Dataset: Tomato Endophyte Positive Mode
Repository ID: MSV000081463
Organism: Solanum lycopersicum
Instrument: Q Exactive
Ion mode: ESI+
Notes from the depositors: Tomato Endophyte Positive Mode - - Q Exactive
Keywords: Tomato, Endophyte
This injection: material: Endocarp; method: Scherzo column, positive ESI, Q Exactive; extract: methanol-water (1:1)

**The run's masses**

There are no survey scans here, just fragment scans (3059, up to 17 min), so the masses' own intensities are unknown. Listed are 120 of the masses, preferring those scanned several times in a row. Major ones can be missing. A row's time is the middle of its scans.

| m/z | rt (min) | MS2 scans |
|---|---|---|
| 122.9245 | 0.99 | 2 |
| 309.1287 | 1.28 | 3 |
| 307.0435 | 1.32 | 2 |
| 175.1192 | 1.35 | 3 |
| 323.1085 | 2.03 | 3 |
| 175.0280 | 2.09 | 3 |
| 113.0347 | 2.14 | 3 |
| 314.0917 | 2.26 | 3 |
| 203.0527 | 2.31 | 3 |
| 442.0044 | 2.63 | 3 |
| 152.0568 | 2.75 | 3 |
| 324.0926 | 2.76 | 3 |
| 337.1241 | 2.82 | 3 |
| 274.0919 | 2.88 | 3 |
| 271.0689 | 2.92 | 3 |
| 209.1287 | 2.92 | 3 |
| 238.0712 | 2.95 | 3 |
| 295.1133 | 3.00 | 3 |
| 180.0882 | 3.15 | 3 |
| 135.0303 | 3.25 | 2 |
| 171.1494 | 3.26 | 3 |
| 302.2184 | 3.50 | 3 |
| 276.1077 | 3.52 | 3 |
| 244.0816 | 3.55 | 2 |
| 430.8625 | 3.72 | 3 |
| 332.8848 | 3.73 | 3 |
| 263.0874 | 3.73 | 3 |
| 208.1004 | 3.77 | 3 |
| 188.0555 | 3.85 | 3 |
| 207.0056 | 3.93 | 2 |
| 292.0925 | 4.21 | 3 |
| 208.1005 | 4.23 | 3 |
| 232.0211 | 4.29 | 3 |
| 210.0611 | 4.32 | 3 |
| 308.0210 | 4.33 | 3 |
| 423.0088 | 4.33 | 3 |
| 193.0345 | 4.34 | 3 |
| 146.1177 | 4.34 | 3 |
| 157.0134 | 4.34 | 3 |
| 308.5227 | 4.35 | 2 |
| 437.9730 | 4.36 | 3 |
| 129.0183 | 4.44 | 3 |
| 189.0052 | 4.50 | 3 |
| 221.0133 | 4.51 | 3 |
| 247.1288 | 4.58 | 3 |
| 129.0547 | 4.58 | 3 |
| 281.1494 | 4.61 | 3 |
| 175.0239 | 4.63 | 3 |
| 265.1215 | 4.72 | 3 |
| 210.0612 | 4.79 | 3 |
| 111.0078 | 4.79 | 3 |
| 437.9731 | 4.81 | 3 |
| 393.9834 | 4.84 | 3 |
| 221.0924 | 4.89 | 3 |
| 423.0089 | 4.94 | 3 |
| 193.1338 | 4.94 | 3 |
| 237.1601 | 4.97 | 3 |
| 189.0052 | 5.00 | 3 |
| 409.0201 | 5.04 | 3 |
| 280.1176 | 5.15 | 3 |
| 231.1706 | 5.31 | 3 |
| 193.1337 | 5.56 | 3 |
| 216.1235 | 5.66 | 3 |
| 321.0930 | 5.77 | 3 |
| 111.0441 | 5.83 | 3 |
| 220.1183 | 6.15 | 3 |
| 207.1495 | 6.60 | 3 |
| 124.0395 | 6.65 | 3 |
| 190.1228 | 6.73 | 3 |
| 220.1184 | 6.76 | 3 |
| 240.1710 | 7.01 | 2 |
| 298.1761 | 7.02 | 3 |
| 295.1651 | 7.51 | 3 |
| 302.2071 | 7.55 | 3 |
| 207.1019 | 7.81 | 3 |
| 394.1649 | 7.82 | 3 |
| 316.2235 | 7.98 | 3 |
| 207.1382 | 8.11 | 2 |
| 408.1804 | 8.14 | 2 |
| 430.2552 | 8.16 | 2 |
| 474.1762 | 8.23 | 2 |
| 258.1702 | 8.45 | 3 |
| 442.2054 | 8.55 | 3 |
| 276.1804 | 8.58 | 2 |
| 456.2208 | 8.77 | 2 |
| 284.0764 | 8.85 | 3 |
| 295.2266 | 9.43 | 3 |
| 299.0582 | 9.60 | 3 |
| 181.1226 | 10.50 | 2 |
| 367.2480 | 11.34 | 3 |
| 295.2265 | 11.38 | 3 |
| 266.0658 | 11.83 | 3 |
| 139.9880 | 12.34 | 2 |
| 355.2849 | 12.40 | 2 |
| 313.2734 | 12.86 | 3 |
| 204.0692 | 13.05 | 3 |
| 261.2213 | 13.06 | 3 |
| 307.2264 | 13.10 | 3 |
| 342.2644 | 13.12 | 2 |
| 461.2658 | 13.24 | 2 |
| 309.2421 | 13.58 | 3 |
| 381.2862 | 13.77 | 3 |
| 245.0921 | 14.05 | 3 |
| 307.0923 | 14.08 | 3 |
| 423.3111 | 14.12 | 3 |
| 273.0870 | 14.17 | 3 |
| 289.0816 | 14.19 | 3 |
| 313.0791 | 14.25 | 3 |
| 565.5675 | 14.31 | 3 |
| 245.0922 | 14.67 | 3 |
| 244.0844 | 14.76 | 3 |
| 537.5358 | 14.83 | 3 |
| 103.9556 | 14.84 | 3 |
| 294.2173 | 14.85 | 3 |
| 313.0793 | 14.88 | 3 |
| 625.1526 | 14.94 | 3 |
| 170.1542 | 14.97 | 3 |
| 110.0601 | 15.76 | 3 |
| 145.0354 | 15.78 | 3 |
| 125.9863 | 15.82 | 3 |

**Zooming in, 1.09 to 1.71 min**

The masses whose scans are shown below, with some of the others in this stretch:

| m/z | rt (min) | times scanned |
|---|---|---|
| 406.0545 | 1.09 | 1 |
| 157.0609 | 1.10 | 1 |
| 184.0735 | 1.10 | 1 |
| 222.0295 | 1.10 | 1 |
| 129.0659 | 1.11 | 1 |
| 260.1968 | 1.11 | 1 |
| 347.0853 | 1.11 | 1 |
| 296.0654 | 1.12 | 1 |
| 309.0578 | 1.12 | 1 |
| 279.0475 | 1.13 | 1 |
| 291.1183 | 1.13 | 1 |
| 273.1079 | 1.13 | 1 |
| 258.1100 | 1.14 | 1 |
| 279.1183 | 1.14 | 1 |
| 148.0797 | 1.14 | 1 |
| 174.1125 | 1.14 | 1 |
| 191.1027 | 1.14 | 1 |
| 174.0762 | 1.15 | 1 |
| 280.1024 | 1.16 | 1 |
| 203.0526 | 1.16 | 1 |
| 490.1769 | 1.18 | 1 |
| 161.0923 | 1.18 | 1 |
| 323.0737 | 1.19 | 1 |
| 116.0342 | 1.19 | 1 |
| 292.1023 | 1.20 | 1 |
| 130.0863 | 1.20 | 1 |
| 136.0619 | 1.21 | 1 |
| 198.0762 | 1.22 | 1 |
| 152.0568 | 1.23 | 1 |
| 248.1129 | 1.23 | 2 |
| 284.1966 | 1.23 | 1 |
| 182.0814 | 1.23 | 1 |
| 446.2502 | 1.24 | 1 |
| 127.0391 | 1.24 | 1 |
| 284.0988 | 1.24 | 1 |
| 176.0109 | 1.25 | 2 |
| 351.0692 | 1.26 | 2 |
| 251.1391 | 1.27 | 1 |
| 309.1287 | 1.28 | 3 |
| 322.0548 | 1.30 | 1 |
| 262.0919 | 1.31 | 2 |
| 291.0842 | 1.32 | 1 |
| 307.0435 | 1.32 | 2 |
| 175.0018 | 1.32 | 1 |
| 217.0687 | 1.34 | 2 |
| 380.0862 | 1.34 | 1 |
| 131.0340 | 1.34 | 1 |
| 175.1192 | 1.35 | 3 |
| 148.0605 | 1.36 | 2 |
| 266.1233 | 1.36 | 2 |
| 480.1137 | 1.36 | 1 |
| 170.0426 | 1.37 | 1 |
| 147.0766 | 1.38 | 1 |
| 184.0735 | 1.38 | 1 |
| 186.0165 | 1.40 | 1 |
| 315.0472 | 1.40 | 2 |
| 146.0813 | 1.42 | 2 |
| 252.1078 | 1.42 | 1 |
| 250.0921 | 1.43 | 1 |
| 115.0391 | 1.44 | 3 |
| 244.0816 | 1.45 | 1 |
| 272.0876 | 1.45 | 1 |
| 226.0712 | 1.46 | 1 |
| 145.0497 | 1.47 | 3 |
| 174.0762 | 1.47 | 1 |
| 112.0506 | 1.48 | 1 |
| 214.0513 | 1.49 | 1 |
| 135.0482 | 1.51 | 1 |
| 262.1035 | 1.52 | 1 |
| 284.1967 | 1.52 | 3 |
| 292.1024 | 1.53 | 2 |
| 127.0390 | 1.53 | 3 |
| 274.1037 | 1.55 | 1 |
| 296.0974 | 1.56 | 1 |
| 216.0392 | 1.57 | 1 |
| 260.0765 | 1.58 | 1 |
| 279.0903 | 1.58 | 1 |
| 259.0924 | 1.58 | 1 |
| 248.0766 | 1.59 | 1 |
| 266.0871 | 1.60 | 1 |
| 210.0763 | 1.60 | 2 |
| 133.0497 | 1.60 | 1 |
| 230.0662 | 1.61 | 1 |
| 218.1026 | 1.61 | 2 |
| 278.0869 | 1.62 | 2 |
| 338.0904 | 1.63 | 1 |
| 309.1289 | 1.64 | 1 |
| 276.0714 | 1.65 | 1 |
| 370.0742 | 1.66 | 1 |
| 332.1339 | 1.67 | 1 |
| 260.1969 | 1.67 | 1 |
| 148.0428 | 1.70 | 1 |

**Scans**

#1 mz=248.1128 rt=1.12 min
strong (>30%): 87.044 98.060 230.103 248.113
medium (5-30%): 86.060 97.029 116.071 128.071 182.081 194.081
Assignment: Ion formula C10H18NO6+; adduct and structure open. Class: Carboxylic acids and derivatives.
Peaks:
- 248.113 = precursor
- 230.103 = C10H16NO5+ (loss of H2O)
- 194.081 = C10H12NO3+ (loss of 3 H2O)
- 182.081 = C9H12NO3+
- 128.071 = C6H10NO2+
- 116.071 = C5H10NO2+
- 98.060 = C5H8NO+
- 97.029 = C5H5O2+
- 87.044 = C4H7O2+
- 86.060 = C4H8NO+

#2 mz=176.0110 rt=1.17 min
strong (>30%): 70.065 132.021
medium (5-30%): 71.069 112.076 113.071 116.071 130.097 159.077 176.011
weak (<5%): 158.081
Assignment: Best ion formula, uncertain: C7H7KNO2+. This ion alone may not settle the call.

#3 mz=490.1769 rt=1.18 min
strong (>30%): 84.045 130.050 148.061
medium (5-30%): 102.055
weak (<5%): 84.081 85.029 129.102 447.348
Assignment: Probably not a sample metabolite as such: magnesium adduct ion, MgC17H30N4O11+.

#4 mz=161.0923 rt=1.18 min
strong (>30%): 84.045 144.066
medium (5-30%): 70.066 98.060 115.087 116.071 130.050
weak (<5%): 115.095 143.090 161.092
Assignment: Tentatively N5-methylglutamine, CNC(=O)CCC(N)C(=O)O (C6H12N2O3, [M+H]+). Class: Carboxylic acids and derivatives.
Candidates for C6H12N2O3 [M+H]+, with the chance of each:
- N5-methylglutamine, CNC(=O)CCC(N)C(=O)O (0.68)
- none of these (0.32)
Peaks:
- 161.092 = precursor
- 144.066 = C6H10NO3+ (loss of NH3)
- 130.050 = C5H8NO3+ (loss of CH5N)
- 116.071 = C5H10NO2+ (loss of CH3NO)
- 115.087 = C5H11N2O+ (loss of CH2O2)
- 98.060 = C5H8NO+ (loss of CH5NO2)
- 84.045 = C4H6NO+ (loss of C2H7NO2)
- 70.066 = C4H8N+ (loss of C2H5NO3)

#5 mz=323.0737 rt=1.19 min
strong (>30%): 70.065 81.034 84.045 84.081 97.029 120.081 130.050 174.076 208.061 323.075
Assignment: Best ion formula, uncertain: C11H19N2O5S2+. The call may need more than this one scan.
Candidates for C11H18N2O5S2 [M+H]+, with the chance of each:
- gamma-glutamyl-S-allylmercaptocysteine, C=CCSSCC(NC(=O)CCC(N)C(=O)O)C(=O)O (0.29)
- none of these (0.71)
Peaks:
- 323.075 = precursor
- 208.061 = C10H10NO4+
- 174.076 = C7H12NO4+
- 130.050 = C5H8NO3+
- 120.081 = C8H10N+
- 97.029 = C5H5O2+
- 84.081 = C5H10N+
- 84.045 = C4H6NO+
- 81.034 = C5H5O+
- 70.065 = C4H8N+

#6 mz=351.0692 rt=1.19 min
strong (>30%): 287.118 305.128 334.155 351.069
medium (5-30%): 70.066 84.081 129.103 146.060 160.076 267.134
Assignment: Low-mass fragments fit 129.103 C6H13N2O+, 84.081 C5H10N+, 70.066 C4H8N+. Often a marker: 84.081 (lysine or pipecolate immonium), 70.066 (proline immonium); isomers are possible.

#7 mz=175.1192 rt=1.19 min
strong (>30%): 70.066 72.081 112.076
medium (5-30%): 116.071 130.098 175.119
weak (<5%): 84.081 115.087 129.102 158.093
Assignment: Ion formula C6H15N4O2+; adduct and structure open. Class: Carboxylic acids and derivatives.
Peaks:
- 175.119 = precursor
- 130.098 = C5H12N3O+ (loss of CH3NO)
- 116.071 = C5H10NO2+ (loss of CH5N3)
- 72.081 = C4H10N+
- 70.066 = C4H8N+

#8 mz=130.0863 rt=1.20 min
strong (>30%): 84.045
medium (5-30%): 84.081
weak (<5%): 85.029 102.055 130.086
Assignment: Tentatively Pipecolic acid, O=C(O)C1CCCCN1 (C6H11NO2, [M+H]+). Class: Carboxylic acids and derivatives.
Candidates for C6H11NO2 [M+H]+, with the chance of each:
- Pipecolic acid, O=C(O)C1CCCCN1 (0.65)
- none of these (0.35)
Peaks:
- 130.086 = precursor
- 84.081 = C5H10N+ (loss of CH2O2)
- 84.045 = C4H6NO+ (loss of C2H6O)

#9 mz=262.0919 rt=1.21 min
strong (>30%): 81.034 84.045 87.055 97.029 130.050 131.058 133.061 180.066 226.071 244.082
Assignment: Ion formula C10H16NO7+; adduct and structure open.
Peaks:
- 244.082 = C10H14NO6+ (loss of H2O)
- 226.071 = C10H12NO5+ (loss of 2 H2O)
- 180.066 = C9H10NO3+
- 130.050 = C5H8NO3+
- 97.029 = C5H5O2+
- 84.045 = C4H6NO+
- 81.034 = C5H5O+

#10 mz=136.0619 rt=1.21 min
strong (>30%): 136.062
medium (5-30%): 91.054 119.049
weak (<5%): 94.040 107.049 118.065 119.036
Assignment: Ion formula C5H6N5+; adduct and structure open.

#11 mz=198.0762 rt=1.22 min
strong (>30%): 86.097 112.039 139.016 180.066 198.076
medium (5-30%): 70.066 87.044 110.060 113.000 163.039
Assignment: C9H12NO4+; most likely C9H11NO4 as [M+H]+. No structure assigned.
Peaks:
- 198.076 = precursor
- 180.066 = C9H10NO3+ (loss of H2O)
- 163.039 = C9H7O3+ (loss of H2O + NH3)
- 112.039 = C5H6NO2+ (loss of C4H6O2)
- 110.060 = C6H8NO+ (loss of C3H4O3)
- 87.044 = C4H7O2+
- 70.066 = C4H8N+

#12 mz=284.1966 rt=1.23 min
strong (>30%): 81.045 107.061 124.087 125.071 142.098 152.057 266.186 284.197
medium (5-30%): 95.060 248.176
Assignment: C14H26N3O3+; most likely C14H25N3O3 as [M+H]+. No structure assigned. A better scan would help confirm this.
Peaks:
- 284.197 = precursor
- 266.186 = C14H24N3O2+ (loss of H2O)
- 248.176 = C14H22N3O+ (loss of 2 H2O)
- 142.098 = C6H12N3O+
- 125.071 = C6H9N2O+
- 124.087 = C6H10N3+
- 107.061 = C6H7N2+
- 95.060 = C5H7N2+
- 81.045 = C4H5N2+

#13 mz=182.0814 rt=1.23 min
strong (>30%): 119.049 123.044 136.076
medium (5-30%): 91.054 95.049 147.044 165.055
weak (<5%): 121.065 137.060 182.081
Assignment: Ion formula C9H12NO3+; adduct and structure open. Class: Carboxylic acids and derivatives.
Peaks:
- 182.081 = precursor
- 165.055 = C9H9O3+ (loss of NH3)
- 147.044 = C9H7O2+ (loss of H2O + NH3)
- 136.076 = C8H10NO+ (loss of CH2O2)
- 123.044 = C7H7O2+ (loss of C2H5NO)
- 119.049 = C8H7O+ (loss of CH5NO2)
- 95.049 = C6H7O+ (loss of C3H5NO2)
- 91.054 = C7H7+ (loss of C2H5NO3)

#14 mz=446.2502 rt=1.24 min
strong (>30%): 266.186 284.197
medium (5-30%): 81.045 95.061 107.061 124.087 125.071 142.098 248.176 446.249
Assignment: C20H36N3O8+; most likely C20H35N3O8 as [M+H]+. No structure assigned.
Peaks:
- 446.249 = precursor
- 284.197 = C14H26N3O3+
- 266.186 = C14H24N3O2+
- 248.176 = C14H22N3O+
- 142.098 = C6H12N3O+
- 125.071 = C6H9N2O+
- 124.087 = C6H10N3+
- 107.061 = C6H7N2+
- 95.061 = C5H7N2+
- 81.045 = C4H5N2+

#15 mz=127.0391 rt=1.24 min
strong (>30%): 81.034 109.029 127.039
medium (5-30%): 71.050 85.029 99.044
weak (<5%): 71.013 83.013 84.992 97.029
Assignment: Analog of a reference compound (Cc1cc(O)c(C)o1); mass difference +13.9793, +O -H2. So [M+H]+ of C6H6O3. Reads as CH2 oxidized to a carbonyl. The link is tentative.
Peaks:
- 127.039 = precursor
- 109.029 = C6H5O2+ (loss of H2O)
- 99.044 = C5H7O2+ (loss of CO)
- 85.029 = C4H5O2+ (loss of C2H2O)
- 84.992 = C3HO3+ (loss of C3H6)
- 83.013 = C4H3O2+ (loss of C2H4O)
- 81.034 = C5H5O+ (loss of CH2O2)
- 71.050 = C4H7O+ (loss of C2O2)
- 71.013 = C3H3O2+ (loss of C3H4O)

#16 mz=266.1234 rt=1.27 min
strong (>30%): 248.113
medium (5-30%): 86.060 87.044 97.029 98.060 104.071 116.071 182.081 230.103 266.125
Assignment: Level 3: related to the [M+H]+ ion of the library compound, O=CC(NCC(O)C(O)CO)C(O)C(O)C(O)CO, with -H2O (-18.0106 Da). Ion formula C10H20NO7+. The scaffold is a hypothesis.
Peaks:
- 266.125 = precursor
- 248.113 = C10H18NO6+ (loss of H2O)
- 230.103 = C10H16NO5+ (loss of 2 H2O)
- 182.081 = C9H12NO3+
- 116.071 = C5H10NO2+
- 104.071 = C4H10NO2+
- 98.060 = C5H8NO+
- 97.029 = C5H5O2+
- 87.044 = C4H7O2+
- 86.060 = C4H8NO+

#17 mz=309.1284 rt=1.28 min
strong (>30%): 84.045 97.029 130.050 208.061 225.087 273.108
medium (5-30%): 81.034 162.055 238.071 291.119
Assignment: C11H21N2O8+; most likely C11H20N2O8 as [M+H]+. No structure assigned. Class: Carboxylic acids and derivatives.
Candidates for C11H20N2O8 [M+H]+, with the chance of each:
- NC(=O)CCC(NCC(=O)C(O)C(O)C(O)CO)C(=O)O (0.45)
- NC(=O)CCC(NC(C=O)C(O)C(O)C(O)CO)C(=O)O (in silico) (0.03)
- none of these (0.52)
Peaks:
- 291.119 = C11H19N2O7+ (loss of H2O)
- 273.108 = C11H17N2O6+ (loss of 2 H2O)
- 238.071 = C11H12NO5+
- 225.087 = C10H13N2O4+
- 208.061 = C10H10NO4+
- 162.055 = C9H8NO2+
- 130.050 = C5H8NO3+
- 97.029 = C5H5O2+
- 84.045 = C4H6NO+
- 81.034 = C5H5O+

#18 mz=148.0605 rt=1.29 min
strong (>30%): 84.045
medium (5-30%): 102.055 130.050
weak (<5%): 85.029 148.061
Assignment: [M+H]+ of C5H9NO4: glutamic acid, NC(CCC(=O)O)C(=O)O. Class: Carboxylic acids and derivatives.
Candidates for C5H9NO4 [M+H]+, with the chance of each:
- glutamic acid, NC(CCC(=O)O)C(=O)O (0.94)
- none of these (0.06)
Peaks:
- 148.061 = precursor
- 130.050 = C5H8NO3+ (loss of H2O)
- 102.055 = C4H8NO2+ (loss of CH2O2)
- 84.045 = C4H6NO+ (loss of CH2O2 + H2O)

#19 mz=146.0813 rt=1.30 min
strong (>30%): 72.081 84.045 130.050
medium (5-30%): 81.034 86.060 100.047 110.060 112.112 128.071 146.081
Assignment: Ion formula C6H12NO3+; adduct and structure open.
Peaks:
- 146.081 = precursor
- 130.050 = C5H8NO3+ (loss of CH4)
- 128.071 = C6H10NO2+ (loss of H2O)
- 110.060 = C6H8NO+ (loss of 2 H2O)
- 86.060 = C4H8NO+ (loss of C2H4O2)
- 84.045 = C4H6NO+ (loss of C2H6O2)
- 81.034 = C5H5O+
- 72.081 = C4H10N+ (loss of C2H2O3)

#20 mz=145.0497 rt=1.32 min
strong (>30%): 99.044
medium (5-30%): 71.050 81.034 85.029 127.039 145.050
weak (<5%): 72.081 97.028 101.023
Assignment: Ion formula C6H9O4+; adduct and structure open.
Peaks:
- 145.050 = precursor
- 127.039 = C6H7O3+ (loss of H2O)
- 99.044 = C5H7O2+ (loss of CH2O2)
- 85.029 = C4H5O2+ (loss of C2H4O2)
- 81.034 = C5H5O+ (loss of CH2O2 + H2O)
- 71.050 = C4H7O+ (loss of C2H2O3)

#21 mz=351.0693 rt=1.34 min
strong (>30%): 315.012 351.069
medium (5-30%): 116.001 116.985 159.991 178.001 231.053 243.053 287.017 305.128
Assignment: No confident match or formula.

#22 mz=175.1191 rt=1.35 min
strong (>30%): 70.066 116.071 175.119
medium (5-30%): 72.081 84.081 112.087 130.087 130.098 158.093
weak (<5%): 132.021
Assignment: Ion formula C6H15N4O2+; adduct and structure open. Class: Carboxylic acids and derivatives.
Peaks:
- 175.119 = precursor
- 158.093 = C6H12N3O2+ (loss of NH3)
- 130.098 = C5H12N3O+ (loss of CH3NO)
- 116.071 = C5H10NO2+ (loss of CH5N3)
- 112.087 = C5H10N3+ (loss of CH5NO2)
- 84.081 = C5H10N+ (loss of CH5N3O2)
- 72.081 = C4H10N+
- 70.066 = C4H8N+

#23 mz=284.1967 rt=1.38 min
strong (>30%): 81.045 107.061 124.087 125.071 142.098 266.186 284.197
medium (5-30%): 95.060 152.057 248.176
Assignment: C14H26N3O3+; most likely C14H25N3O3 as [M+H]+. No structure assigned.
Candidates for C14H25N3O3 [M+H]+, with the chance of each:
- CCCCCC(O)CC(=O)NC(CO)Cc1cnc[nH]1 (in silico) (0.07)
- CCC(O)CCCCC(=O)NC(CO)Cc1cnc[nH]1 (in silico) (0.03)
- O=C(CCCCCCCO)NC(CO)Cc1cnc[nH]1 (in silico) (0.03)
- none of these (0.87)
Peaks:
- 284.197 = precursor
- 266.186 = C14H24N3O2+ (loss of H2O)
- 248.176 = C14H22N3O+ (loss of 2 H2O)
- 142.098 = C6H12N3O+
- 125.071 = C6H9N2O+
- 124.087 = C6H10N3+
- 107.061 = C6H7N2+
- 95.060 = C5H7N2+
- 81.045 = C4H5N2+

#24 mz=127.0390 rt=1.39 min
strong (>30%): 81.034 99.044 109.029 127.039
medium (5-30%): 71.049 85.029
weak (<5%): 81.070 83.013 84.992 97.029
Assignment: Ion formula C6H7O3+; adduct and structure open.
Peaks:
- 127.039 = precursor
- 109.029 = C6H5O2+ (loss of H2O)
- 99.044 = C5H7O2+ (loss of CO)
- 97.029 = C5H5O2+ (loss of CH2O)
- 85.029 = C4H5O2+ (loss of C2H2O)
- 84.992 = C3HO3+ (loss of C3H6)
- 81.034 = C5H5O+ (loss of CH2O2)
- 71.049 = C4H7O+ (loss of C2O2)

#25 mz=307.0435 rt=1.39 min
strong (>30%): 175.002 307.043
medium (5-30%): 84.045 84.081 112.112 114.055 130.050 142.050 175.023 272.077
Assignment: Losses from the precursor: C5H8O4 to 175.002. Low-mass fragments fit 142.050 C6H8NO3+, 130.050 C5H8NO3+, 114.055 C5H8NO2+, 84.081 C5H10N+, 84.045 C4H6NO+. Formula candidates: C8H12N4O7P+, score 0.15.

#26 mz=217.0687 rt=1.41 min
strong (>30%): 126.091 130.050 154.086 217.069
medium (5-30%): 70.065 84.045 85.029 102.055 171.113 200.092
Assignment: Ion formula C7H14NaO6+; adduct and structure open. A better scan would help confirm this. Much of the strong signal is not assigned to this ion.

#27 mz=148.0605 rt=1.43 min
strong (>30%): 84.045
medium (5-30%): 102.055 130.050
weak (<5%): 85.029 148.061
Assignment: [M+H]+ of C5H9NO4: glutamic acid, NC(CCC(=O)O)C(=O)O. Class: Carboxylic acids and derivatives.
Candidates for C5H9NO4 [M+H]+, with the chance of each:
- glutamic acid, NC(CCC(=O)O)C(=O)O (0.94)
- none of these (0.06)
Peaks:
- 148.061 = precursor
- 130.050 = C5H8NO3+ (loss of H2O)
- 102.055 = C4H8NO2+ (loss of CH2O2)
- 84.045 = C4H6NO+ (loss of CH2O2 + H2O)

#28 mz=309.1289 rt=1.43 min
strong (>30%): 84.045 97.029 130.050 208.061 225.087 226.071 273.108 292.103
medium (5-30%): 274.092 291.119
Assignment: Tentatively NC(=O)CCC(NCC(=O)C(O)C(O)C(O)CO)C(=O)O (C11H20N2O8, [M+H]+). Class: Carboxylic acids and derivatives.
Candidates for C11H20N2O8 [M+H]+, with the chance of each:
- NC(=O)CCC(NCC(=O)C(O)C(O)C(O)CO)C(=O)O (0.54)
- none of these (0.46)
Peaks:
- 292.103 = C11H18NO8+ (loss of NH3)
- 291.119 = C11H19N2O7+ (loss of H2O)
- 274.092 = C11H16NO7+ (loss of H2O + NH3)
- 273.108 = C11H17N2O6+ (loss of 2 H2O)
- 226.071 = C10H12NO5+
- 225.087 = C10H13N2O4+
- 208.061 = C10H10NO4+
- 130.050 = C5H8NO3+
- 97.029 = C5H5O2+
- 84.045 = C4H6NO+

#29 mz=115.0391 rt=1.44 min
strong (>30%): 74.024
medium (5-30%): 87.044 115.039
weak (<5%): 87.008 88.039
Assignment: Ion formula C5H7O3+; adduct and structure open. A better scan would help confirm this. Much of the strong signal is not assigned to this ion.

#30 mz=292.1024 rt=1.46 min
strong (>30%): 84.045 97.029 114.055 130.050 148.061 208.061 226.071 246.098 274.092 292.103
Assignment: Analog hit: a known compound | O=CC(NC(CCC(=O)O)C(=O)O)C(O)C(O)C(O)CO | [M+H]+ | delta -18.0106 | -H2O. That gives C11H18NO8+. Treat the relationship as a lead only.
Peaks:
- 292.103 = precursor
- 274.092 = C11H16NO7+ (loss of H2O)
- 246.098 = C10H16NO6+ (loss of CH2O2)
- 226.071 = C10H12NO5+
- 208.061 = C10H10NO4+
- 148.061 = C5H10NO4+
- 130.050 = C5H8NO3+
- 114.055 = C5H8NO2+
- 97.029 = C5H5O2+
- 84.045 = C4H6NO+

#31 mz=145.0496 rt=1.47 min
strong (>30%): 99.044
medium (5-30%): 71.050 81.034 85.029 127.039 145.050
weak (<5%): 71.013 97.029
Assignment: Ion formula C6H9O4+; adduct and structure open.
Peaks:
- 145.050 = precursor
- 127.039 = C6H7O3+ (loss of H2O)
- 99.044 = C5H7O2+ (loss of CH2O2)
- 85.029 = C4H5O2+ (loss of C2H4O2)
- 81.034 = C5H5O+ (loss of CH2O2 + H2O)
- 71.050 = C4H7O+ (loss of C2H2O3)

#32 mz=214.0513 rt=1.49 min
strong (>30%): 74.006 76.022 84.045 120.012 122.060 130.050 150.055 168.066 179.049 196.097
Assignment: Unknown.

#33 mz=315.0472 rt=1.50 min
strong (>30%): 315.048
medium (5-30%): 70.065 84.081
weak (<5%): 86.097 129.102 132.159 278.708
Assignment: Formula candidates: C12H15N2O4S2+, score 0.57. Top candidate: [M+H]+ of C12H14N2O4S2. If C12H15N2O4S2+: assigned ions: 84.081 C5H10N+, 70.065 C4H8N+.

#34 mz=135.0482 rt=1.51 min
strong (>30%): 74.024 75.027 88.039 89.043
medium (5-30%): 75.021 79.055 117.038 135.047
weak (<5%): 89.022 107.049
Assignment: Ion formula C4H8NO4+; adduct and structure open. The selected precursor is its M+1 isotope peak.

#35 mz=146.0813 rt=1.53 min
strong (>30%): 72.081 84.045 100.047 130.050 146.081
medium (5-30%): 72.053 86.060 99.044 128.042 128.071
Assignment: Ion formula C6H12NO3+; adduct and structure open.
Peaks:
- 146.081 = precursor
- 130.050 = C5H8NO3+ (loss of CH4)
- 128.071 = C6H10NO2+ (loss of H2O)
- 99.044 = C5H7O2+ (loss of CH5NO)
- 86.060 = C4H8NO+ (loss of C2H4O2)
- 84.045 = C4H6NO+ (loss of C2H6O2)
- 72.081 = C4H10N+ (loss of C2H2O3)

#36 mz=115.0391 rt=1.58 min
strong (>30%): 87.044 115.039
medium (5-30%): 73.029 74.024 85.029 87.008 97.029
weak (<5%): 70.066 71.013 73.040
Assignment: Ion formula C5H7O3+; adduct and structure open.
Peaks:
- 115.039 = precursor
- 97.029 = C5H5O2+ (loss of H2O)
- 87.044 = C4H7O2+ (loss of CO)
- 87.008 = C3H3O3+ (loss of C2H4)
- 85.029 = C4H5O2+ (loss of CH2O)
- 73.029 = C3H5O2+ (loss of C2H2O)
- 71.013 = C3H3O2+ (loss of C2H4O)

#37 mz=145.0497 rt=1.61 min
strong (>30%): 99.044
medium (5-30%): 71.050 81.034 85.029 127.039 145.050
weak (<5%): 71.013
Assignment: Ion formula C6H9O4+; adduct and structure open.
Peaks:
- 145.050 = precursor
- 127.039 = C6H7O3+ (loss of H2O)
- 99.044 = C5H7O2+ (loss of CH2O2)
- 85.029 = C4H5O2+ (loss of C2H4O2)
- 81.034 = C5H5O+ (loss of CH2O2 + H2O)
- 71.050 = C4H7O+ (loss of C2H2O3)

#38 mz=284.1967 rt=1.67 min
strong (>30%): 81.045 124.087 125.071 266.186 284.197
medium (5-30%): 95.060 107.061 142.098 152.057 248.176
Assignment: C14H26N3O3+; most likely C14H25N3O3 as [M+H]+. No structure assigned.
Candidates for C14H25N3O3 [M+H]+, with the chance of each:
- CCCCCC(O)CC(=O)NC(CO)Cc1cnc[nH]1 (in silico) (0.07)
- CCC(O)CCCCC(=O)NC(CO)Cc1cnc[nH]1 (in silico) (0.03)
- O=C(CCCCCCCO)NC(CO)Cc1cnc[nH]1 (in silico) (0.03)
- none of these (0.87)
Peaks:
- 284.197 = precursor
- 266.186 = C14H24N3O2+ (loss of H2O)
- 248.176 = C14H22N3O+ (loss of 2 H2O)
- 142.098 = C6H12N3O+
- 125.071 = C6H9N2O+
- 124.087 = C6H10N3+
- 107.061 = C6H7N2+
- 95.060 = C5H7N2+
- 81.045 = C4H5N2+

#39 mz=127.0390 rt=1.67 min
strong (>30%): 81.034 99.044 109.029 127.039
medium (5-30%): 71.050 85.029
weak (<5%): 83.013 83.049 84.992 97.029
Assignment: Ion formula C6H7O3+; adduct and structure open.
Peaks:
- 127.039 = precursor
- 109.029 = C6H5O2+ (loss of H2O)
- 99.044 = C5H7O2+ (loss of CO)
- 85.029 = C4H5O2+ (loss of C2H2O)
- 83.013 = C4H3O2+ (loss of C2H4O)
- 81.034 = C5H5O+ (loss of CH2O2)
- 71.050 = C4H7O+ (loss of C2O2)

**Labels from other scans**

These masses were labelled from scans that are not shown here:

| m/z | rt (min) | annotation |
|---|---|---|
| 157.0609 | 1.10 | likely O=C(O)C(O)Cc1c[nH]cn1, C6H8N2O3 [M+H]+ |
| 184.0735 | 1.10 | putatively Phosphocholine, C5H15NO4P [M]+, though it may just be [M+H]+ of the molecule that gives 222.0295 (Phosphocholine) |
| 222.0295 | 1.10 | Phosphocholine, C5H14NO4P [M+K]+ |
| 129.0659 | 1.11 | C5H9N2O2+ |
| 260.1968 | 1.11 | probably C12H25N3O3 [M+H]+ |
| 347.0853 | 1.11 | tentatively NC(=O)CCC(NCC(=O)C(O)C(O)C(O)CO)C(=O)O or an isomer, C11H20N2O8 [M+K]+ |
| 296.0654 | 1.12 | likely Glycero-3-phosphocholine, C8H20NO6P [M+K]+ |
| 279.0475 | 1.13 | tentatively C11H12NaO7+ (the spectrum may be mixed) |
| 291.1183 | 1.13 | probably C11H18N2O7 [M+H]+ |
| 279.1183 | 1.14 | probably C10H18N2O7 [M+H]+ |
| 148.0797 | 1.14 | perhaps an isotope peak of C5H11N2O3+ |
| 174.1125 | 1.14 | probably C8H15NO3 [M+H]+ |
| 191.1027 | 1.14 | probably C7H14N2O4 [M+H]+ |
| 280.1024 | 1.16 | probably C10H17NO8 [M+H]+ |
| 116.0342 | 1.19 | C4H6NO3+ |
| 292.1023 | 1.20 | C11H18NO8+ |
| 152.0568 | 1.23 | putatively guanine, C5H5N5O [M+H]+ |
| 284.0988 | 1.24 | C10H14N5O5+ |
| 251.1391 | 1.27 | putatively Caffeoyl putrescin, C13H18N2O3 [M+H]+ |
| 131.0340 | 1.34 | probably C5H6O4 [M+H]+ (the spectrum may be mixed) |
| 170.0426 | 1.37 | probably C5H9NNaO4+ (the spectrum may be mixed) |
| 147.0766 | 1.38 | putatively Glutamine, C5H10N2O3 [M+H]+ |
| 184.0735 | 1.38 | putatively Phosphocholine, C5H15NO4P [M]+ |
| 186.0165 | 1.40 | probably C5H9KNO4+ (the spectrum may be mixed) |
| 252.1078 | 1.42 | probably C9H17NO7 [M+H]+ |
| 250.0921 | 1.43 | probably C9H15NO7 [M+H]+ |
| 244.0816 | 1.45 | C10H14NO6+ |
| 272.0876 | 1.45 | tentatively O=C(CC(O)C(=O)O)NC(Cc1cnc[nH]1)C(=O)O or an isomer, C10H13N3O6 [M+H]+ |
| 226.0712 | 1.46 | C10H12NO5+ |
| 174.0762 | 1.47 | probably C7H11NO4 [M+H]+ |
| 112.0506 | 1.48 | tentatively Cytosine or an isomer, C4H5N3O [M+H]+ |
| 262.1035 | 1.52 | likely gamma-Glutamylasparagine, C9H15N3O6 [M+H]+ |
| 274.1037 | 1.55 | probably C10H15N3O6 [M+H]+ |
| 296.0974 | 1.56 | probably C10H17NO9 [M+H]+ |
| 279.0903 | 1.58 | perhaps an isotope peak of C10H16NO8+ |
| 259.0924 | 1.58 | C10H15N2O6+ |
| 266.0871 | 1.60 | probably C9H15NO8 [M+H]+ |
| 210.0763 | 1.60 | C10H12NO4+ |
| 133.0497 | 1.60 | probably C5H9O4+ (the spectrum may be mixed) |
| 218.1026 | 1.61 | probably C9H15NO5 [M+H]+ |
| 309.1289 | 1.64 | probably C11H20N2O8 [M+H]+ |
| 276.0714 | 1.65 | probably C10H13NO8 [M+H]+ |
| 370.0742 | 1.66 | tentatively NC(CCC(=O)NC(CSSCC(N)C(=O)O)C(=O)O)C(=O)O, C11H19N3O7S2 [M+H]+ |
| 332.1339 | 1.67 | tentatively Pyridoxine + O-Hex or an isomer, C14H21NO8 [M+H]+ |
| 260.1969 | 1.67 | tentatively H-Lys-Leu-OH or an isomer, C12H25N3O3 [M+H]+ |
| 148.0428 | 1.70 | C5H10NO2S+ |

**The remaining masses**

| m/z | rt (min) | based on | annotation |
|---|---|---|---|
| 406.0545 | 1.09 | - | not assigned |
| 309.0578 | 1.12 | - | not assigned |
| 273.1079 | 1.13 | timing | probably [M+H-H2O]+ of the molecule that gives 291.1183 (C11H18N2O7) |
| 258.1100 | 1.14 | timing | probably [M+H]+ of the molecule that gives 296.0654 (likely Glycero-3-phosphocholine) |
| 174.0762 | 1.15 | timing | probably [M+H-NH3]+ of the molecule that gives 191.1027 (C7H14N2O4) |
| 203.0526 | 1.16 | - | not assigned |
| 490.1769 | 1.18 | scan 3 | probably a magnesium adduct ion |
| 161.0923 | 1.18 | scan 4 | tentatively N5-methylglutamine, C6H12N2O3 [M+H]+ |
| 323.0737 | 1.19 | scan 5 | tentatively C11H19N2O5S2+ |
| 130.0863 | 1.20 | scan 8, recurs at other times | tentatively Pipecolic acid, C6H11NO2 [M+H]+ (perhaps background, or a peak's tail) |
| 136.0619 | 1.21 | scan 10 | probably C5H6N5+ |
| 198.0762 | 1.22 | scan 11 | probably C9H11NO4 [M+H]+ |
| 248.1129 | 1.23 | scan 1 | C10H18NO6+ |
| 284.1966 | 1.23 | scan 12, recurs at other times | probably C14H25N3O3 [M+H]+ (perhaps background, or a peak's tail) |
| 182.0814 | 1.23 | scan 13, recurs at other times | C9H12NO3+ (perhaps background, or a peak's tail) |
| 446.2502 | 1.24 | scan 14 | probably C20H35N3O8 [M+H]+ |
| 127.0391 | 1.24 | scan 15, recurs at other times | probably C6H6O3 [M+H]+ (perhaps background, or a peak's tail) |
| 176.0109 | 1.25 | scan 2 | tentatively C7H7KNO2+ |
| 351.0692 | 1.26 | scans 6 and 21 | not assigned |
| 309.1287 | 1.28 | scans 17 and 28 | tentatively NC(=O)CCC(NCC(=O)C(O)C(O)C(O)CO)C(=O)O, C11H20N2O8 [M+H]+ |
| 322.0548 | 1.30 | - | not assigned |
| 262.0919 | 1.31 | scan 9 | C10H16NO7+ |
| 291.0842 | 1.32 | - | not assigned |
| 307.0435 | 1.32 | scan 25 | not assigned |
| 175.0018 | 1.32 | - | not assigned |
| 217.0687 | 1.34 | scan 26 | probably C7H14NaO6+ (the spectrum may be mixed) |
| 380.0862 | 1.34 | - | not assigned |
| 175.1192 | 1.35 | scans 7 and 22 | C6H15N4O2+ |
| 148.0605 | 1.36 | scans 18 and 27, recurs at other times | glutamic acid, C5H9NO4 [M+H]+ (perhaps background, or a peak's tail) |
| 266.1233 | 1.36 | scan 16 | C10H20NO7+ |
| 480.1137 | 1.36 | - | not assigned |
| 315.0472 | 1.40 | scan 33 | not assigned |
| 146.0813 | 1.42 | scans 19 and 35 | C6H12NO3+ |
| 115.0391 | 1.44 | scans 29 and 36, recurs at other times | probably C5H7O3+ (the spectrum may be mixed) (perhaps background, or a peak's tail) |
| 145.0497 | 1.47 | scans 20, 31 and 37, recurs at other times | C6H9O4+ (perhaps background, or a peak's tail) |
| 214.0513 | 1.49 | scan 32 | not assigned |
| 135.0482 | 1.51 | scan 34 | perhaps an isotope peak of C4H8NO4+ |
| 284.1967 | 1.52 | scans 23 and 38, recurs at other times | probably C14H25N3O3 [M+H]+ (perhaps background, or a peak's tail) |
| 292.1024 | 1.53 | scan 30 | C11H18NO8+ |
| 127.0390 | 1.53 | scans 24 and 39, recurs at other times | C6H7O3+ (perhaps background, or a peak's tail) |
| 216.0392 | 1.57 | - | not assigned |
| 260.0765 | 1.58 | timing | probably [M+H-2H2O]+ of the molecule that gives 296.0974 (C10H17NO9) |
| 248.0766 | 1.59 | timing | probably [M+H-H2O]+ of the molecule that gives 266.0871 (C9H15NO8) |
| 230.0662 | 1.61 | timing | probably [M+H-2H2O]+ of the molecule that gives 266.0871 (C9H15NO8) |
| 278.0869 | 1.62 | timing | probably [M+H-H2O]+ of the molecule that gives 296.0974 (C10H17NO9) |
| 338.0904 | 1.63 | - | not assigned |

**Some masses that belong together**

- At 1.12 min, 2 masses probably come from one molecule, likely Glycero-3-phosphocholine (C8H20NO6P): 296.0654 [M+K]+ and 258.1100 [M+H]+.
- At 1.13 min, 2 masses probably come from one molecule, C11H18N2O7: 291.1183 [M+H]+ and 273.1079 [M+H-H2O]+.
- At 1.14 min, 2 masses probably come from one molecule, C7H14N2O4: 191.1027 [M+H]+ and 174.0762 [M+H-NH3]+.
- At 1.56 min, 3 masses probably come from one molecule, C10H17NO9: 296.0974 [M+H]+, 278.0869 [M+H-H2O]+ and 260.0765 [M+H-2H2O]+.
- At 1.60 min, 3 masses probably come from one molecule, C9H15NO8: 266.0871 [M+H]+, 248.0766 [M+H-H2O]+ and 230.0662 [M+H-2H2O]+.